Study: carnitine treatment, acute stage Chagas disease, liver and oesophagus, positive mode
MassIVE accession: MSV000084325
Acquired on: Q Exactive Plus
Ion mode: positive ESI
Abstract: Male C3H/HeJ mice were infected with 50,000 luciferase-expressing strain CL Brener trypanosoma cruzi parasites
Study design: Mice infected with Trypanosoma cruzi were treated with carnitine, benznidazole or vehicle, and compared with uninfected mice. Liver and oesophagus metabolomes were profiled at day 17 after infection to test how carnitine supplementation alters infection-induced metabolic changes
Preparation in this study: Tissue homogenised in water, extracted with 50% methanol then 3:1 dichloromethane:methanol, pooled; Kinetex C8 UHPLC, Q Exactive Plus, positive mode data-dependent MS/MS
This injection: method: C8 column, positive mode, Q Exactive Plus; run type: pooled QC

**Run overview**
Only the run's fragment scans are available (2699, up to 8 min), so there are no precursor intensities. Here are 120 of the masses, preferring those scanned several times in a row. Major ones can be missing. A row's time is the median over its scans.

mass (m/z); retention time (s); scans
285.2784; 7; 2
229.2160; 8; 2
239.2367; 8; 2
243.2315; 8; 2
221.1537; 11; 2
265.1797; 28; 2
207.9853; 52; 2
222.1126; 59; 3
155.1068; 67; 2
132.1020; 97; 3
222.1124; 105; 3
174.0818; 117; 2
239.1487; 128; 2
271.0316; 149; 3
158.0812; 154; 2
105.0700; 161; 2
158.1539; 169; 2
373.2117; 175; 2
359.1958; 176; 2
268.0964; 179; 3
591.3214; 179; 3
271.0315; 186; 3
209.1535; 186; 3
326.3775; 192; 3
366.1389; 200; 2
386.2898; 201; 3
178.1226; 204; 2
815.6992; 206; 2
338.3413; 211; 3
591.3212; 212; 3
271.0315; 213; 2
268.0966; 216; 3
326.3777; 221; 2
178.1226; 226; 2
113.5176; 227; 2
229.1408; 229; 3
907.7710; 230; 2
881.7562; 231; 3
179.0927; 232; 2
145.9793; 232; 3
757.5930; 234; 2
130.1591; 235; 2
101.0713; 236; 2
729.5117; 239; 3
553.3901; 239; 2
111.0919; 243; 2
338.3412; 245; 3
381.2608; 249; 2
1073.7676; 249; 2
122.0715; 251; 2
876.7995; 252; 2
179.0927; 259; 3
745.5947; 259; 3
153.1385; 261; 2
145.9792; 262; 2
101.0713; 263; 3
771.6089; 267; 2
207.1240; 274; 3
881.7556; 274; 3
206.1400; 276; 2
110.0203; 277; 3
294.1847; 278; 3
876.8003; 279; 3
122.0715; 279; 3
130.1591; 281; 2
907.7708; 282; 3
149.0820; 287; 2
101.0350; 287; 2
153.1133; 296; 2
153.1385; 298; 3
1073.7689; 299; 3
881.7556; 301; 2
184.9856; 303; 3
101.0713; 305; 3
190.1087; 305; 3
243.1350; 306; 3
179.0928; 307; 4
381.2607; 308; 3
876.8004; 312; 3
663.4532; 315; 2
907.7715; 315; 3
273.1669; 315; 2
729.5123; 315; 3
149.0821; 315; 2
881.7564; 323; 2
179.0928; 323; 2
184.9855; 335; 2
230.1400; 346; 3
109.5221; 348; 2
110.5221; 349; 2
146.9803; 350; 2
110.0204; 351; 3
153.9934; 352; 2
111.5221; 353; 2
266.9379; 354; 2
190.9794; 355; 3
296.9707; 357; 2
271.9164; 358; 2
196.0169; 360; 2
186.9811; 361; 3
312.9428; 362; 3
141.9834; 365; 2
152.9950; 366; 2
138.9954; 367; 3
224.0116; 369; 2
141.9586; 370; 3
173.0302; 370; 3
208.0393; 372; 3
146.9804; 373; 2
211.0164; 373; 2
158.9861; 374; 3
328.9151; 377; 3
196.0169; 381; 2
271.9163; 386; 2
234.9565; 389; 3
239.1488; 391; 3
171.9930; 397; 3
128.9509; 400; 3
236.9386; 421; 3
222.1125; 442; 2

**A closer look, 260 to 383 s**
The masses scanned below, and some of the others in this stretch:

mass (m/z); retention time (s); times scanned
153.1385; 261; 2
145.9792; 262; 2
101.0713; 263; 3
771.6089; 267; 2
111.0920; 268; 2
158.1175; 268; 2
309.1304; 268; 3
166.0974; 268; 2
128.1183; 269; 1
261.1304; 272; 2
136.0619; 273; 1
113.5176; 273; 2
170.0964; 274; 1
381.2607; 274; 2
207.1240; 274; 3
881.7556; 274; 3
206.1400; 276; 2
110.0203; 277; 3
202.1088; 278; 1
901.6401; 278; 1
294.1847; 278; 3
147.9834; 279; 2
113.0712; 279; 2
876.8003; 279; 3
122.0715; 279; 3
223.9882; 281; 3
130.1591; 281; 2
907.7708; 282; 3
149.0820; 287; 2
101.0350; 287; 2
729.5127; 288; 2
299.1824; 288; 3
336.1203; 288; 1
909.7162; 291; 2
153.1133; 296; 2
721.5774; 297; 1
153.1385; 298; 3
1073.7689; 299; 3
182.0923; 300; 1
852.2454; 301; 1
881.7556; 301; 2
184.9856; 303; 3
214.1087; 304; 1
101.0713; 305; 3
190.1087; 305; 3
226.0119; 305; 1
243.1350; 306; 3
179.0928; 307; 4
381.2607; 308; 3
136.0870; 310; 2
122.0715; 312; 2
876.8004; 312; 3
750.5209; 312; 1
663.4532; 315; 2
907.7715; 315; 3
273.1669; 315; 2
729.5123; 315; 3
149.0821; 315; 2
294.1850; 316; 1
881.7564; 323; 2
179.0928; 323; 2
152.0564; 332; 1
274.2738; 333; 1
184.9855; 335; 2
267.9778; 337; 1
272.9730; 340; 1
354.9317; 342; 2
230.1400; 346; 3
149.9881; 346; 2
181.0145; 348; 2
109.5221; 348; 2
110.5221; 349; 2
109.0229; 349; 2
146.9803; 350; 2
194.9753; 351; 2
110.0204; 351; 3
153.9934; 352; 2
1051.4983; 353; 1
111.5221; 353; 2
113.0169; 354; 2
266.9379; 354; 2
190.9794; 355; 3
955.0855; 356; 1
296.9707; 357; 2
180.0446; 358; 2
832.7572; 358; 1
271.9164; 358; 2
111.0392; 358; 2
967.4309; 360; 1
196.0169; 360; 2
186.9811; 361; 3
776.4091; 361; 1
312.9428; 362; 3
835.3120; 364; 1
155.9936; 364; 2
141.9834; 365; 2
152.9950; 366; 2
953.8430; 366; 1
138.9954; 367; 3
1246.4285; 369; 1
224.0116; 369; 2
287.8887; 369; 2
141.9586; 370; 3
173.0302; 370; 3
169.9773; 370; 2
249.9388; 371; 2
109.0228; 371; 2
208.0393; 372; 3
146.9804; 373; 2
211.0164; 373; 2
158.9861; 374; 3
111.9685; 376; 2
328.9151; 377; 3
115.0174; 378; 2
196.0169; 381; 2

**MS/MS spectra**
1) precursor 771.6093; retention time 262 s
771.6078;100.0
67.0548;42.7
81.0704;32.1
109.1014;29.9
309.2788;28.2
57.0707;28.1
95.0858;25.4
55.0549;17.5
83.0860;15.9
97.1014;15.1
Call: Tentative composition C46H84NaO7+.
Peak formulas, by exact mass:
- m/z 771.6078 C46H84NaO7+ (precursor)
- m/z 309.2788 C20H37O2+
- m/z 109.1014 C8H13+
- m/z 97.1014 C7H13+
- m/z 95.0858 C7H11+
- m/z 83.0860 C6H11+
- m/z 81.0704 C6H9+
- m/z 67.0548 C5H7+
- m/z 57.0707 C4H9+
- m/z 55.0549 C4H7+

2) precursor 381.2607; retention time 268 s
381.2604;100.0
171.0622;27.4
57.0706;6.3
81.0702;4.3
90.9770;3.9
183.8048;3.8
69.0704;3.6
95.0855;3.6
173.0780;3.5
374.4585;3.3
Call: Tentative composition C20H38NaO5+. This ion alone may not settle the call. Confidence 0.51.
Peak formulas, by exact mass:
- m/z 381.2604 C20H38NaO5+ (precursor)
- m/z 173.0780 C6H14NaO4+
- m/z 171.0622 C6H12NaO4+
- m/z 95.0855 C7H11+
- m/z 81.0702 C6H9+
- m/z 69.0704 C5H9+
- m/z 57.0706 C4H9+

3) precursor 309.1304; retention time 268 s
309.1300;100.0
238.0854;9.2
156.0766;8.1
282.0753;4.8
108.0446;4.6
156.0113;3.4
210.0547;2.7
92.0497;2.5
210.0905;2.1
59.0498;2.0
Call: Composition C14H22NaO6+; not identified further. This ion alone may not settle the call.

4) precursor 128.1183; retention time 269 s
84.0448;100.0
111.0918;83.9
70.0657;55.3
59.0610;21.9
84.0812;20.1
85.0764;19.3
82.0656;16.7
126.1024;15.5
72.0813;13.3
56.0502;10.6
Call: Composition C6H14N3+; not identified further. Confidence 0.99.
Peak formulas, by exact mass:
- m/z 111.0918 C6H11N2+ loss of NH3
- m/z 85.0764 C4H9N2+ loss of C2H5N
- m/z 84.0812 C5H10N+ loss of CH4N2
- m/z 82.0656 C5H8N+ loss of CH6N2
- m/z 72.0813 C4H10N+ loss of C2H4N2
- m/z 70.0657 C4H8N+ loss of C2H6N2
- m/z 59.0610 C2H7N2+ loss of C4H7N
- m/z 56.0502 C3H6N+ loss of C3H8N2

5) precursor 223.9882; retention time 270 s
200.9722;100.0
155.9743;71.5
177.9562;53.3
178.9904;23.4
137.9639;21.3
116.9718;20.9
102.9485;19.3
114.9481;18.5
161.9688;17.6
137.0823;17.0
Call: Likely inorganic or metal-containing ion. Confidence 0.65.

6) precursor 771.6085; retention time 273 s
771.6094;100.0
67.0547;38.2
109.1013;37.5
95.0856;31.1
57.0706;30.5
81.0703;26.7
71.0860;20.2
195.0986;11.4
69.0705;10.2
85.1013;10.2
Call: Tentative composition C46H84NaO7+.
Peak formulas, by exact mass:
- m/z 771.6094 C46H84NaO7+ (precursor)
- m/z 195.0986 C9H16NaO3+
- m/z 109.1013 C8H13+
- m/z 95.0856 C7H11+
- m/z 85.1013 C6H13+
- m/z 81.0703 C6H9+
- m/z 71.0860 C5H11+
- m/z 69.0705 C5H9+
- m/z 67.0547 C5H7+
- m/z 57.0706 C4H9+

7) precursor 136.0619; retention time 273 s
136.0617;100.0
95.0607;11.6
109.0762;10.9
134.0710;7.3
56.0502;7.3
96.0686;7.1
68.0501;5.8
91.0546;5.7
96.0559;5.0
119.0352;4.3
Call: Composition C5H6N5+; not identified further.

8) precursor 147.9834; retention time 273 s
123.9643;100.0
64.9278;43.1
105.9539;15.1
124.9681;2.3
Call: Likely inorganic or metal-containing ion. Confidence 0.80.

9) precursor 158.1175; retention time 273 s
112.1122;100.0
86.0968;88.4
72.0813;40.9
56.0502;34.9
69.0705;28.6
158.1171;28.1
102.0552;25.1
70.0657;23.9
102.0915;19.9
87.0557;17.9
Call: C8H16NO2+; most likely C8H15NO2 as [M+H]+. No structure assigned. Confidence 0.84.
Candidates for C8H15NO2 [M+H]+, with the chance of each:
- 0.12 2-(ethenylamino)-4-methylpentanoic acid, C=CNC(CC(C)C)C(=O)O
- 0.04 2-methyl-4-(2-methylpropyl)-1,3-oxazolidin-5-one, CC(C)CC1NC(C)OC1=O
- 0.84 other
Peak formulas, by exact mass:
- m/z 158.1171 C8H16NO2+ (precursor)
- m/z 112.1122 C7H14N+ loss of CH2O2
- m/z 102.0915 C5H12NO+ loss of C3H4O
- m/z 102.0552 C4H8NO2+ loss of C4H8
- m/z 86.0968 C5H12N+ loss of C3H4O2
- m/z 72.0813 C4H10N+ loss of C4H6O2
- m/z 70.0657 C4H8N+ loss of C4H8O2
- m/z 69.0705 C5H9+ loss of C3H7NO2
- m/z 56.0502 C3H6N+

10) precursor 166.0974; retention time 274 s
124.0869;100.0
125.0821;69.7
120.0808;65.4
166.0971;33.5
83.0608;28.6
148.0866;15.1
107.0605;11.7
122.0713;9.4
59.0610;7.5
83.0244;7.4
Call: C8H12N3O+; most likely C8H11N3O as [M+H]+. No structure assigned. Confidence 0.81.
Candidates for C8H11N3O [M+H]+, with the chance of each:
- 0.10 N-(4,6-dimethylpyrimidin-2-yl)acetamide, CC(=O)Nc1nc(C)cc(C)n1
- 0.90 other
Peak formulas, by exact mass:
- m/z 166.0971 C8H12N3O+ (precursor)
- m/z 148.0866 C8H10N3+ loss of H2O
- m/z 124.0869 C6H10N3+ loss of C2H2O
- m/z 122.0713 C6H8N3+ loss of C2H4O
- m/z 107.0605 C6H7N2+ loss of C2H5NO
- m/z 83.0608 C4H7N2+ loss of C4H5NO
- m/z 83.0244 C3H3N2O+ loss of C5H9N
- m/z 59.0610 C2H7N2+

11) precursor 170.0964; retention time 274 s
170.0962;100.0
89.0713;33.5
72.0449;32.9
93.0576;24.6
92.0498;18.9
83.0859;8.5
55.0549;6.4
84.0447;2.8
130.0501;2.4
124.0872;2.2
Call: Composition C12H12N+; not identified further.

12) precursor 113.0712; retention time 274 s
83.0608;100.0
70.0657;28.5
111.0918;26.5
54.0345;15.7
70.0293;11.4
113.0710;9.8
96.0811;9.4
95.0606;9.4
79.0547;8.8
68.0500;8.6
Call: C5H9N2O+; most likely C5H8N2O as [M+H]+. No structure assigned. Confidence 0.73.
Candidates for C5H8N2O [M+H]+, with the chance of each:
- 0.05 2H-pyrimidin-1-ylmethanol, OCN1C=CC=NC1
- 0.05 3-(2-oxoethylamino)propanenitrile, N#CCCNCC=O
- 0.90 other
Peak formulas, by exact mass:
- m/z 113.0710 C5H9N2O+ (precursor)
- m/z 95.0606 C5H7N2+ loss of H2O
- m/z 83.0608 C4H7N2+ loss of CH2O
- m/z 70.0657 C4H8N+ loss of HNCO
- m/z 70.0293 C3H4NO+ loss of C2H5N
- m/z 68.0500 C4H6N+ loss of CH3NO
- m/z 54.0345 C3H4N+ loss of C2H5NO

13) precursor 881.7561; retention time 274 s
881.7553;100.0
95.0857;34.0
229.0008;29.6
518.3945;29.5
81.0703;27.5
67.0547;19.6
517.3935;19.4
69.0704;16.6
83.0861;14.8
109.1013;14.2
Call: Tentative composition C55H102NaO6+.
Peak formulas, by exact mass:
- m/z 881.7553 C55H102NaO6+ (precursor)
- m/z 109.1013 C8H13+
- m/z 95.0857 C7H11+
- m/z 83.0861 C6H11+
- m/z 81.0703 C6H9+
- m/z 69.0704 C5H9+
- m/z 67.0547 C5H7+

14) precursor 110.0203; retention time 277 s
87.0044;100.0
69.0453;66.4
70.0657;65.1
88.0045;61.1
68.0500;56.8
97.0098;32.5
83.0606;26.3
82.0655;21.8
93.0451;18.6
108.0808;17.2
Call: Formula: undetermined. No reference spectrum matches.

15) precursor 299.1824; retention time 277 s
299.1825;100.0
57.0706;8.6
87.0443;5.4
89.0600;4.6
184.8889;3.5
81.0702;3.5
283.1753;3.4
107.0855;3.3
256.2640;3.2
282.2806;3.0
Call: Tentative composition C14H28NaO5+. Confidence 0.77.
Candidates for C14H28O5 [M+Na]+, with the chance of each:
- 0.18 2,3,14-trihydroxytetradecanoic acid, O=C(O)C(O)C(O)CCCCCCCCCCCO
- 0.82 other
Peak formulas, by exact mass:
- m/z 299.1825 C14H28NaO5+ (precursor)
- m/z 107.0855 C8H11+
- m/z 89.0600 C4H9O2+
- m/z 87.0443 C4H7O2+
- m/z 81.0702 C6H9+
- m/z 57.0706 C4H9+

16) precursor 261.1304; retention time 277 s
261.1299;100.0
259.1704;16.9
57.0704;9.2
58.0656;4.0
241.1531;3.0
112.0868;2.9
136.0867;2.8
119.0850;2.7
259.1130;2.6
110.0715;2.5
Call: Low-mass fragments fit 136.0867 C7H10N3+, 119.0850 C9H11+, 112.0868 C5H10N3+, 58.0656 C3H8N+, 57.0704 C4H9+. Formula: undetermined. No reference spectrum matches.

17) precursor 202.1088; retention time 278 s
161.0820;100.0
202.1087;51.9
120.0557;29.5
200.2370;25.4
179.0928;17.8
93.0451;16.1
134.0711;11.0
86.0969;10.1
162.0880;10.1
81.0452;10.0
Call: Tentative composition C10H12N5+. Confidence 0.86.
Peak formulas, by exact mass:
- m/z 202.1087 C10H12N5+ (precursor)
- m/z 161.0820 C8H9N4+ loss of C2H3N
- m/z 134.0711 C7H8N3+ loss of C3H4N2
- m/z 120.0557 C6H6N3+ loss of C4H6N2
- m/z 93.0451 C5H5N2+
- m/z 81.0452 C4H5N2+

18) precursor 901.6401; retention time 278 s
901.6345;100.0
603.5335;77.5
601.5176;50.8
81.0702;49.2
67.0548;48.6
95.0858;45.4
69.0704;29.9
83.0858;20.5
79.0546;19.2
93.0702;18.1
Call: Low-mass fragments fit 95.0858 C7H11+, 93.0702 C7H9+, 83.0858 C6H11+, 81.0702 C6H9+, 79.0546 C6H7+, 69.0704 C5H9+, 67.0548 C5H7+. Formula: undetermined. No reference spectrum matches.

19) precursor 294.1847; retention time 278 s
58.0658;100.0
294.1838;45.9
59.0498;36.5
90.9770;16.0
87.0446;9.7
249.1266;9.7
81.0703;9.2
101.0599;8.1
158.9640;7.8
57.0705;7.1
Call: Tentative composition C20H24NO+. Confidence 0.51.
Peak formulas, by exact mass:
- m/z 294.1838 C20H24NO+ (precursor)
- m/z 249.1266 C18H17O+ loss of C2H7N
- m/z 81.0703 C6H9+
- m/z 59.0498 C3H7O+
- m/z 58.0658 C3H8N+
- m/z 57.0705 C4H9+

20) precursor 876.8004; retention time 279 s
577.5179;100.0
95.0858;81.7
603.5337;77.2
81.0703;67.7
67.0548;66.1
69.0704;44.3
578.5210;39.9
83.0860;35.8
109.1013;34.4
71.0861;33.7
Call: Level 3: TG 52:2 | C55H102O6 | [M+NH4]+. Only the total of carbons and double bonds is known.
Peak formulas, by exact mass:
- m/z 603.5337 C39H71O4+
- m/z 577.5179 C37H69O4+
- m/z 109.1013 C8H13+
- m/z 95.0858 C7H11+
- m/z 83.0860 C6H11+
- m/z 81.0703 C6H9+
- m/z 71.0861 C5H11+
- m/z 69.0704 C5H9+
- m/z 67.0548 C5H7+

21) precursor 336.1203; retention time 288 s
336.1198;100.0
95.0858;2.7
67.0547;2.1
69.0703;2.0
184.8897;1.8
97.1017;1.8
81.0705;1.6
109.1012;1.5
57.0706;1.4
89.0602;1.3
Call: Likely Coumarin 314, CCOC(=O)c1cc2cc3c4c(c2oc1=O)CCCN4CCC3 (C18H19NO4, [M+Na]+). This ion alone may not settle the call. Confidence 0.79.
Peak formulas, by exact mass:
- m/z 336.1198 C18H19NNaO4+ (precursor)
- m/z 109.1012 C8H13+
- m/z 97.1017 C7H13+
- m/z 95.0858 C7H11+
- m/z 81.0705 C6H9+
- m/z 69.0703 C5H9+
- m/z 67.0547 C5H7+
- m/z 57.0706 C4H9+

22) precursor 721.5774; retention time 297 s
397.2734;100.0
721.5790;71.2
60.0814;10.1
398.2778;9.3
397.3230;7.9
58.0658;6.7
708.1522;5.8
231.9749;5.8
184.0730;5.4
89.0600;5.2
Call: Low-mass fragments fit 89.0600 C4H9O2+, 60.0814 C3H10N+, 58.0658 C3H8N+. Formula: undetermined. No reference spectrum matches.

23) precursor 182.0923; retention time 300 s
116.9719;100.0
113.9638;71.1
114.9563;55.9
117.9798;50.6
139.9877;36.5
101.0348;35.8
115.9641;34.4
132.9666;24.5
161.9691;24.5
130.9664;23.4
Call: Low-mass fragments fit 101.0348 C3H5N2O2+. Formula: undetermined. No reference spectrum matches.

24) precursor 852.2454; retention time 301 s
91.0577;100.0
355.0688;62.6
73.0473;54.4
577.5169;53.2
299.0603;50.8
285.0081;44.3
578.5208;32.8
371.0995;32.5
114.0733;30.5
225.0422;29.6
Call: Likely siloxane background ion. A better scan would help confirm this. Confidence 0.91.

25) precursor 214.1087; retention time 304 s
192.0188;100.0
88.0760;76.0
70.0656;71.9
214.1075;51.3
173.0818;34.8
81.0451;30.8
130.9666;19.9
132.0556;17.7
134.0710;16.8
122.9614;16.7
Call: Tentative composition C11H12N5+. The call may need more than this one scan.

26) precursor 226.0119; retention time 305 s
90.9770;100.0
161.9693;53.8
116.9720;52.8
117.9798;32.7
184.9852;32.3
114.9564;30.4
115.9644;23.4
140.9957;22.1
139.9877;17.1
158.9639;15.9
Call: Formula: undetermined. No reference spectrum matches.

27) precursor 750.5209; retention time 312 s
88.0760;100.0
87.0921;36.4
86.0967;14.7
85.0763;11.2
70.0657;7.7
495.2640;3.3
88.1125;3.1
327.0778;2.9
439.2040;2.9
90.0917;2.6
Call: Low-mass fragments fit 88.0760 C4H10NO+, 87.0921 C4H11N2+, 86.0967 C5H12N+, 85.0763 C4H9N2+, 70.0657 C4H8N+. Formula: undetermined. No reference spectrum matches.

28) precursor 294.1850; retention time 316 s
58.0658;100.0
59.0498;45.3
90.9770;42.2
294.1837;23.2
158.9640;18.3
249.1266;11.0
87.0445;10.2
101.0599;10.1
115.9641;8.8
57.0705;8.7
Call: Tentative composition C20H24NO+. Confidence 0.51.
Peak formulas, by exact mass:
- m/z 294.1837 C20H24NO+ (precursor)
- m/z 249.1266 C18H17O+ loss of C2H7N
- m/z 59.0498 C3H7O+
- m/z 58.0658 C3H8N+
- m/z 57.0705 C4H9+

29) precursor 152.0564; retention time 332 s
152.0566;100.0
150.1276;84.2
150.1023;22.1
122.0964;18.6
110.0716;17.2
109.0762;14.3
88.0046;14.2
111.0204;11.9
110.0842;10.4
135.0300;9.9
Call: Tentative composition C5H6N5O+.

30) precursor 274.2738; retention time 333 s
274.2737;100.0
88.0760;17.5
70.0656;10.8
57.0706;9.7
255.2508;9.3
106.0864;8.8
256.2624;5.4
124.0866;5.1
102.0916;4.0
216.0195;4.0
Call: Tentatively Lauryldiethanolamine, CCCCCCCCCCCCN(CCO)CCO or a related isomer (C16H35NO2, [M+H]+). Confidence 0.58.
Peak formulas, by exact mass:
- m/z 274.2737 C16H36NO2+ (precursor)
- m/z 256.2624 C16H34NO+ loss of H2O
- m/z 106.0864 C4H12NO2+
- m/z 102.0916 C5H12NO+
- m/z 88.0760 C4H10NO+
- m/z 70.0656 C4H8N+
- m/z 57.0706 C4H9+

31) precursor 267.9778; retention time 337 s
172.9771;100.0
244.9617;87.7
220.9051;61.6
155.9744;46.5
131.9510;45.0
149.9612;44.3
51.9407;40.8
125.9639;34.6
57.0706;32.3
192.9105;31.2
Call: Likely inorganic or metal-containing ion. Confidence 0.65.

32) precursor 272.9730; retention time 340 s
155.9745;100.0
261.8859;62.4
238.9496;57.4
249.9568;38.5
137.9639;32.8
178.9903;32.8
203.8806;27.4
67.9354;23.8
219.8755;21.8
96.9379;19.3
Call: Likely inorganic or metal-containing ion. Confidence 0.65.

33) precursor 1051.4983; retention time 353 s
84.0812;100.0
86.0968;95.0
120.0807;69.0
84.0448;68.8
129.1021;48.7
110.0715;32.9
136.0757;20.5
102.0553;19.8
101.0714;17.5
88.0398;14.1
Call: Low-mass fragments fit 136.0757 C8H10NO+, 129.1021 C6H13N2O+, 120.0807 C8H10N+, 110.0715 C5H8N3+, 102.0553 C4H8NO2+, 101.0714 C4H9N2O+, 88.0398 C3H6NO2+, 86.0968 C5H12N+, 84.0812 C5H10N+, 84.0448 C4H6NO+. Possible markers: 136.0757 (tyrosine immonium), 120.0807 (phenylalanine immonium), 110.0715 (histidine immonium). Formula: undetermined. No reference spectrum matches.

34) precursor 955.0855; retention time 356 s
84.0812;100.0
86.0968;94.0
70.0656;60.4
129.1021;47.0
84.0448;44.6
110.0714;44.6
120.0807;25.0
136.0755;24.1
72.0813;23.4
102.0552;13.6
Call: Low-mass fragments fit 136.0755 C8H10NO+, 129.1021 C6H13N2O+, 120.0807 C8H10N+, 110.0714 C5H8N3+, 102.0552 C4H8NO2+, 86.0968 C5H12N+, 84.0812 C5H10N+, 84.0448 C4H6NO+, 72.0813 C4H10N+, 70.0656 C4H8N+. Possible markers: 136.0755 (tyrosine immonium), 120.0807 (phenylalanine immonium), 110.0714 (histidine immonium). Formula: undetermined. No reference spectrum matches.

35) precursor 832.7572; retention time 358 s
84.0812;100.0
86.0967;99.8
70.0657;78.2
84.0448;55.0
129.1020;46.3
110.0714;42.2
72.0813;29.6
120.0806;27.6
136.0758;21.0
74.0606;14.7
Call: Low-mass fragments fit 136.0758 C8H10NO+, 129.1020 C6H13N2O+, 120.0806 C8H10N+, 110.0714 C5H8N3+, 86.0967 C5H12N+, 84.0812 C5H10N+, 84.0448 C4H6NO+, 74.0606 C3H8NO+, 72.0813 C4H10N+, 70.0657 C4H8N+. Possible markers: 136.0758 (tyrosine immonium), 120.0806 (phenylalanine immonium), 110.0714 (histidine immonium). Formula: undetermined. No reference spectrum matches.

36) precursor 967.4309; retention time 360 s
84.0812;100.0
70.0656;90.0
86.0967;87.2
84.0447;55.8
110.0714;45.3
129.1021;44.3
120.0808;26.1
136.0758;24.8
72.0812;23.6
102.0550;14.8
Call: Low-mass fragments fit 136.0758 C8H10NO+, 129.1021 C6H13N2O+, 120.0808 C8H10N+, 110.0714 C5H8N3+, 102.0550 C4H8NO2+, 86.0967 C5H12N+, 84.0812 C5H10N+, 84.0447 C4H6NO+, 72.0812 C4H10N+, 70.0656 C4H8N+. Possible markers: 136.0758 (tyrosine immonium), 120.0808 (phenylalanine immonium), 110.0714 (histidine immonium). Formula: undetermined. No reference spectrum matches.

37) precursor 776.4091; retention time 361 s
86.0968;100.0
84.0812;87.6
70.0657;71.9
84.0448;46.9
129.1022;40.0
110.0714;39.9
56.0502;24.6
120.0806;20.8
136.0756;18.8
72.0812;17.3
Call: Low-mass fragments fit 136.0756 C8H10NO+, 129.1022 C6H13N2O+, 120.0806 C8H10N+, 110.0714 C5H8N3+, 86.0968 C5H12N+, 84.0812 C5H10N+, 84.0448 C4H6NO+, 72.0812 C4H10N+, 70.0657 C4H8N+. Possible markers: 136.0756 (tyrosine immonium), 120.0806 (phenylalanine immonium), 110.0714 (histidine immonium). Formula: undetermined. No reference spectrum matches.

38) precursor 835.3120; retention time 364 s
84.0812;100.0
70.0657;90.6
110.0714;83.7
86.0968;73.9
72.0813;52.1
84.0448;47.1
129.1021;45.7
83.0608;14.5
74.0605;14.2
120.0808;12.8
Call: Low-mass fragments fit 129.1021 C6H13N2O+, 120.0808 C8H10N+, 110.0714 C5H8N3+, 86.0968 C5H12N+, 84.0812 C5H10N+, 84.0448 C4H6NO+, 83.0608 C4H7N2+, 74.0605 C3H8NO+, 72.0813 C4H10N+, 70.0657 C4H8N+. Possible markers: 110.0714 (histidine immonium), 86.0968 (leucine or isoleucine immonium), 84.0812 (lysine or pipecolate immonium). Formula: undetermined. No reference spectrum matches.

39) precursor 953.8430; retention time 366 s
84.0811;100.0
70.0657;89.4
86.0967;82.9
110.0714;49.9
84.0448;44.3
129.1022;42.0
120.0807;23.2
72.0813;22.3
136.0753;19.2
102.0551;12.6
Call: Low-mass fragments fit 129.1022 C6H13N2O+, 120.0807 C8H10N+, 110.0714 C5H8N3+, 102.0551 C4H8NO2+, 86.0967 C5H12N+, 84.0811 C5H10N+, 84.0448 C4H6NO+, 72.0813 C4H10N+, 70.0657 C4H8N+. Possible markers: 120.0807 (phenylalanine immonium), 110.0714 (histidine immonium), 86.0967 (leucine or isoleucine immonium). Formula: undetermined. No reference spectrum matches.

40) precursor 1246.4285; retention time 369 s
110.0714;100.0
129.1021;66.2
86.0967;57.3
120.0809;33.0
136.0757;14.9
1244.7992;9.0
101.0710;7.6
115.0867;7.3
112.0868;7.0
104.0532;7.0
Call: Low-mass fragments fit 136.0757 C8H10NO+, 129.1021 C6H13N2O+, 120.0809 C8H10N+, 115.0867 C5H11N2O+, 112.0868 C5H10N3+, 110.0714 C5H8N3+, 101.0710 C4H9N2O+, 86.0967 C5H12N+. Possible markers: 120.0809 (phenylalanine immonium), 110.0714 (histidine immonium), 86.0967 (leucine or isoleucine immonium). Formula: undetermined. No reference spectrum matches.

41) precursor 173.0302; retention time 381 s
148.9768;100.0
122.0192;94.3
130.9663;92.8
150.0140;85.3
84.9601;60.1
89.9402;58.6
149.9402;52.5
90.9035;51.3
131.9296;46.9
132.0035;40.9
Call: Likely inorganic or metal-containing ion. Confidence 0.80.

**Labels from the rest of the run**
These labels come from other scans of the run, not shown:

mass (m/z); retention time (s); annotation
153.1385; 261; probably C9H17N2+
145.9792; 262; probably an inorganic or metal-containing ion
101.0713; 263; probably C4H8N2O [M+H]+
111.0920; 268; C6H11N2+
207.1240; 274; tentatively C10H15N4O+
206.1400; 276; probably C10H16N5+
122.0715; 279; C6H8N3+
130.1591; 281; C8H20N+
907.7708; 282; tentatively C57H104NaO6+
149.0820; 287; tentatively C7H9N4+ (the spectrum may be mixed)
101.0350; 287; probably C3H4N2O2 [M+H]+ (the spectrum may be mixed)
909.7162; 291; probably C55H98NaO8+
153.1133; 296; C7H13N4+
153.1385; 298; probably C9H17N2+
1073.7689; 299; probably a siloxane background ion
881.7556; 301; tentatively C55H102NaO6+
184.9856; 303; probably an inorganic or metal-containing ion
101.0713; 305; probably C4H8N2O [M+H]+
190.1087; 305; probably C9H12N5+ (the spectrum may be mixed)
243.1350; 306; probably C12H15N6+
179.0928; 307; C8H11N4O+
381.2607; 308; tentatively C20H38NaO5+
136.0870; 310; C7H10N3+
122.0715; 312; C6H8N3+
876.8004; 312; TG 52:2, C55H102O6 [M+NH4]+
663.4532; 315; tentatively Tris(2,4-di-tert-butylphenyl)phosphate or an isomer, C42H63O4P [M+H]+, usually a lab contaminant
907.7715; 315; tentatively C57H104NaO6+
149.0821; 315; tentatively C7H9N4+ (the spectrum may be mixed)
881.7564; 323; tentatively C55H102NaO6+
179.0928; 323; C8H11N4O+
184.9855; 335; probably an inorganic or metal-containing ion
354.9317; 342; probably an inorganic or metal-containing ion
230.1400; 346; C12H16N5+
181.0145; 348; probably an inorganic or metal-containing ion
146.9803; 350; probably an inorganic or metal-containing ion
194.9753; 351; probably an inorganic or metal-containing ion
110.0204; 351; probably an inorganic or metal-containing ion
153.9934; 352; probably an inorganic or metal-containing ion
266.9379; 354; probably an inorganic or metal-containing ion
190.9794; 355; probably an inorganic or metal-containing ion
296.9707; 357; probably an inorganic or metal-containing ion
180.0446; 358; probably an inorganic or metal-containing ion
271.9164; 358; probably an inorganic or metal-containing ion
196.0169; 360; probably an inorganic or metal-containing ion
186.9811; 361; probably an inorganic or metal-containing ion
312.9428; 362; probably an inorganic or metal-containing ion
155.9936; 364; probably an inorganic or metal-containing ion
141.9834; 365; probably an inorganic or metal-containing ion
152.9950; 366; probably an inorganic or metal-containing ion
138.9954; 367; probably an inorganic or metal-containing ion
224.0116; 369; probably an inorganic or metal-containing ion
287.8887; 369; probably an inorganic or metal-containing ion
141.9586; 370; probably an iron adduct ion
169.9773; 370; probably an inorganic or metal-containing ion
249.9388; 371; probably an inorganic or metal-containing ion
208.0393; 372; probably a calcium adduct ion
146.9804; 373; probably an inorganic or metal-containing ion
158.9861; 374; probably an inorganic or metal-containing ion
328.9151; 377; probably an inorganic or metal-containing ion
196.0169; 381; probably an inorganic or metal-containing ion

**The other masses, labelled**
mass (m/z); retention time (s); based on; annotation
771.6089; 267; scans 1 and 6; tentatively C46H84NaO7+
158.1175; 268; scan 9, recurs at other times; probably C8H15NO2 [M+H]+ (perhaps background, or a peak's tail)
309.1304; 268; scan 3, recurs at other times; probably C14H22NaO6+ (perhaps background, or a peak's tail)
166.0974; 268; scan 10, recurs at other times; probably C8H11N3O [M+H]+ (perhaps background, or a peak's tail)
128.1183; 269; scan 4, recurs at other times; C6H14N3+ (perhaps background, or a peak's tail)
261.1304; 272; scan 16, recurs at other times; unassigned (perhaps background, or a peak's tail)
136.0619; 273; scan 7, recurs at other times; probably C5H6N5+ (perhaps background, or a peak's tail)
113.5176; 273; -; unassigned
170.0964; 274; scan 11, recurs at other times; probably C12H12N+ (perhaps background, or a peak's tail)
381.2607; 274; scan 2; tentatively C20H38NaO5+
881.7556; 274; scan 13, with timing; probably [M+Na]+ of the molecule that gives 876.8003 (TG 52:2)
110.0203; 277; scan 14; unassigned
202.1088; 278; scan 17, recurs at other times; tentatively C10H12N5+ (perhaps background, or a peak's tail)
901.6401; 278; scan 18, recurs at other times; unassigned (perhaps background, or a peak's tail)
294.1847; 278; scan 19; tentatively C20H24NO+
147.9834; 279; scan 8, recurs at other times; probably an inorganic or metal-containing ion (perhaps background, or a peak's tail)
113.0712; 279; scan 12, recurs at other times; probably C5H8N2O [M+H]+ (perhaps background, or a peak's tail)
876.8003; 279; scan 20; TG 52:2, C55H102O6 [M+NH4]+
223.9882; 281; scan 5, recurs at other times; probably an inorganic or metal-containing ion (perhaps background, or a peak's tail)
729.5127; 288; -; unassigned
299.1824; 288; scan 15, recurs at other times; tentatively C14H28NaO5+ (perhaps background, or a peak's tail)
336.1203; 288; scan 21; likely Coumarin 314, C18H19NO4 [M+Na]+, usually a lab contaminant
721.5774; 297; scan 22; unassigned
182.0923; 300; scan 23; unassigned
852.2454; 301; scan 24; probably a siloxane background ion
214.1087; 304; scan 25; tentatively C11H12N5+
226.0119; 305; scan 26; unassigned
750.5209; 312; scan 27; unassigned
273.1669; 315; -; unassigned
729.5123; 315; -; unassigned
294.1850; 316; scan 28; tentatively C20H24NO+
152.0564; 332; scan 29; tentatively C5H6N5O+
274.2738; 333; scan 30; tentatively Lauryldiethanolamine or an isomer, C16H35NO2 [M+H]+, usually a lab contaminant
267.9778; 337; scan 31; probably an inorganic or metal-containing ion
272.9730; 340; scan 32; probably an inorganic or metal-containing ion
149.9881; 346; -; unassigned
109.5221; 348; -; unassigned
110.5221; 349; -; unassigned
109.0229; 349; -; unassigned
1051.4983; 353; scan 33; unassigned
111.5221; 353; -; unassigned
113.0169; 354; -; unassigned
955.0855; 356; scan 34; unassigned
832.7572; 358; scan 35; unassigned
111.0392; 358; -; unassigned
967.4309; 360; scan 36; unassigned
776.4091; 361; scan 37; unassigned
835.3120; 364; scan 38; unassigned
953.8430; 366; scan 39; unassigned
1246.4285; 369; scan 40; unassigned
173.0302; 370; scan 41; probably an inorganic or metal-containing ion
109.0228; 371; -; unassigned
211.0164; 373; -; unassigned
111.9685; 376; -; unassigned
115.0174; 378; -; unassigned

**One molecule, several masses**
- At 279 s, 2 masses probably come from one molecule, TG 52:2 (C55H102O6): 876.8003 [M+NH4]+ and 881.7556 [M+Na]+.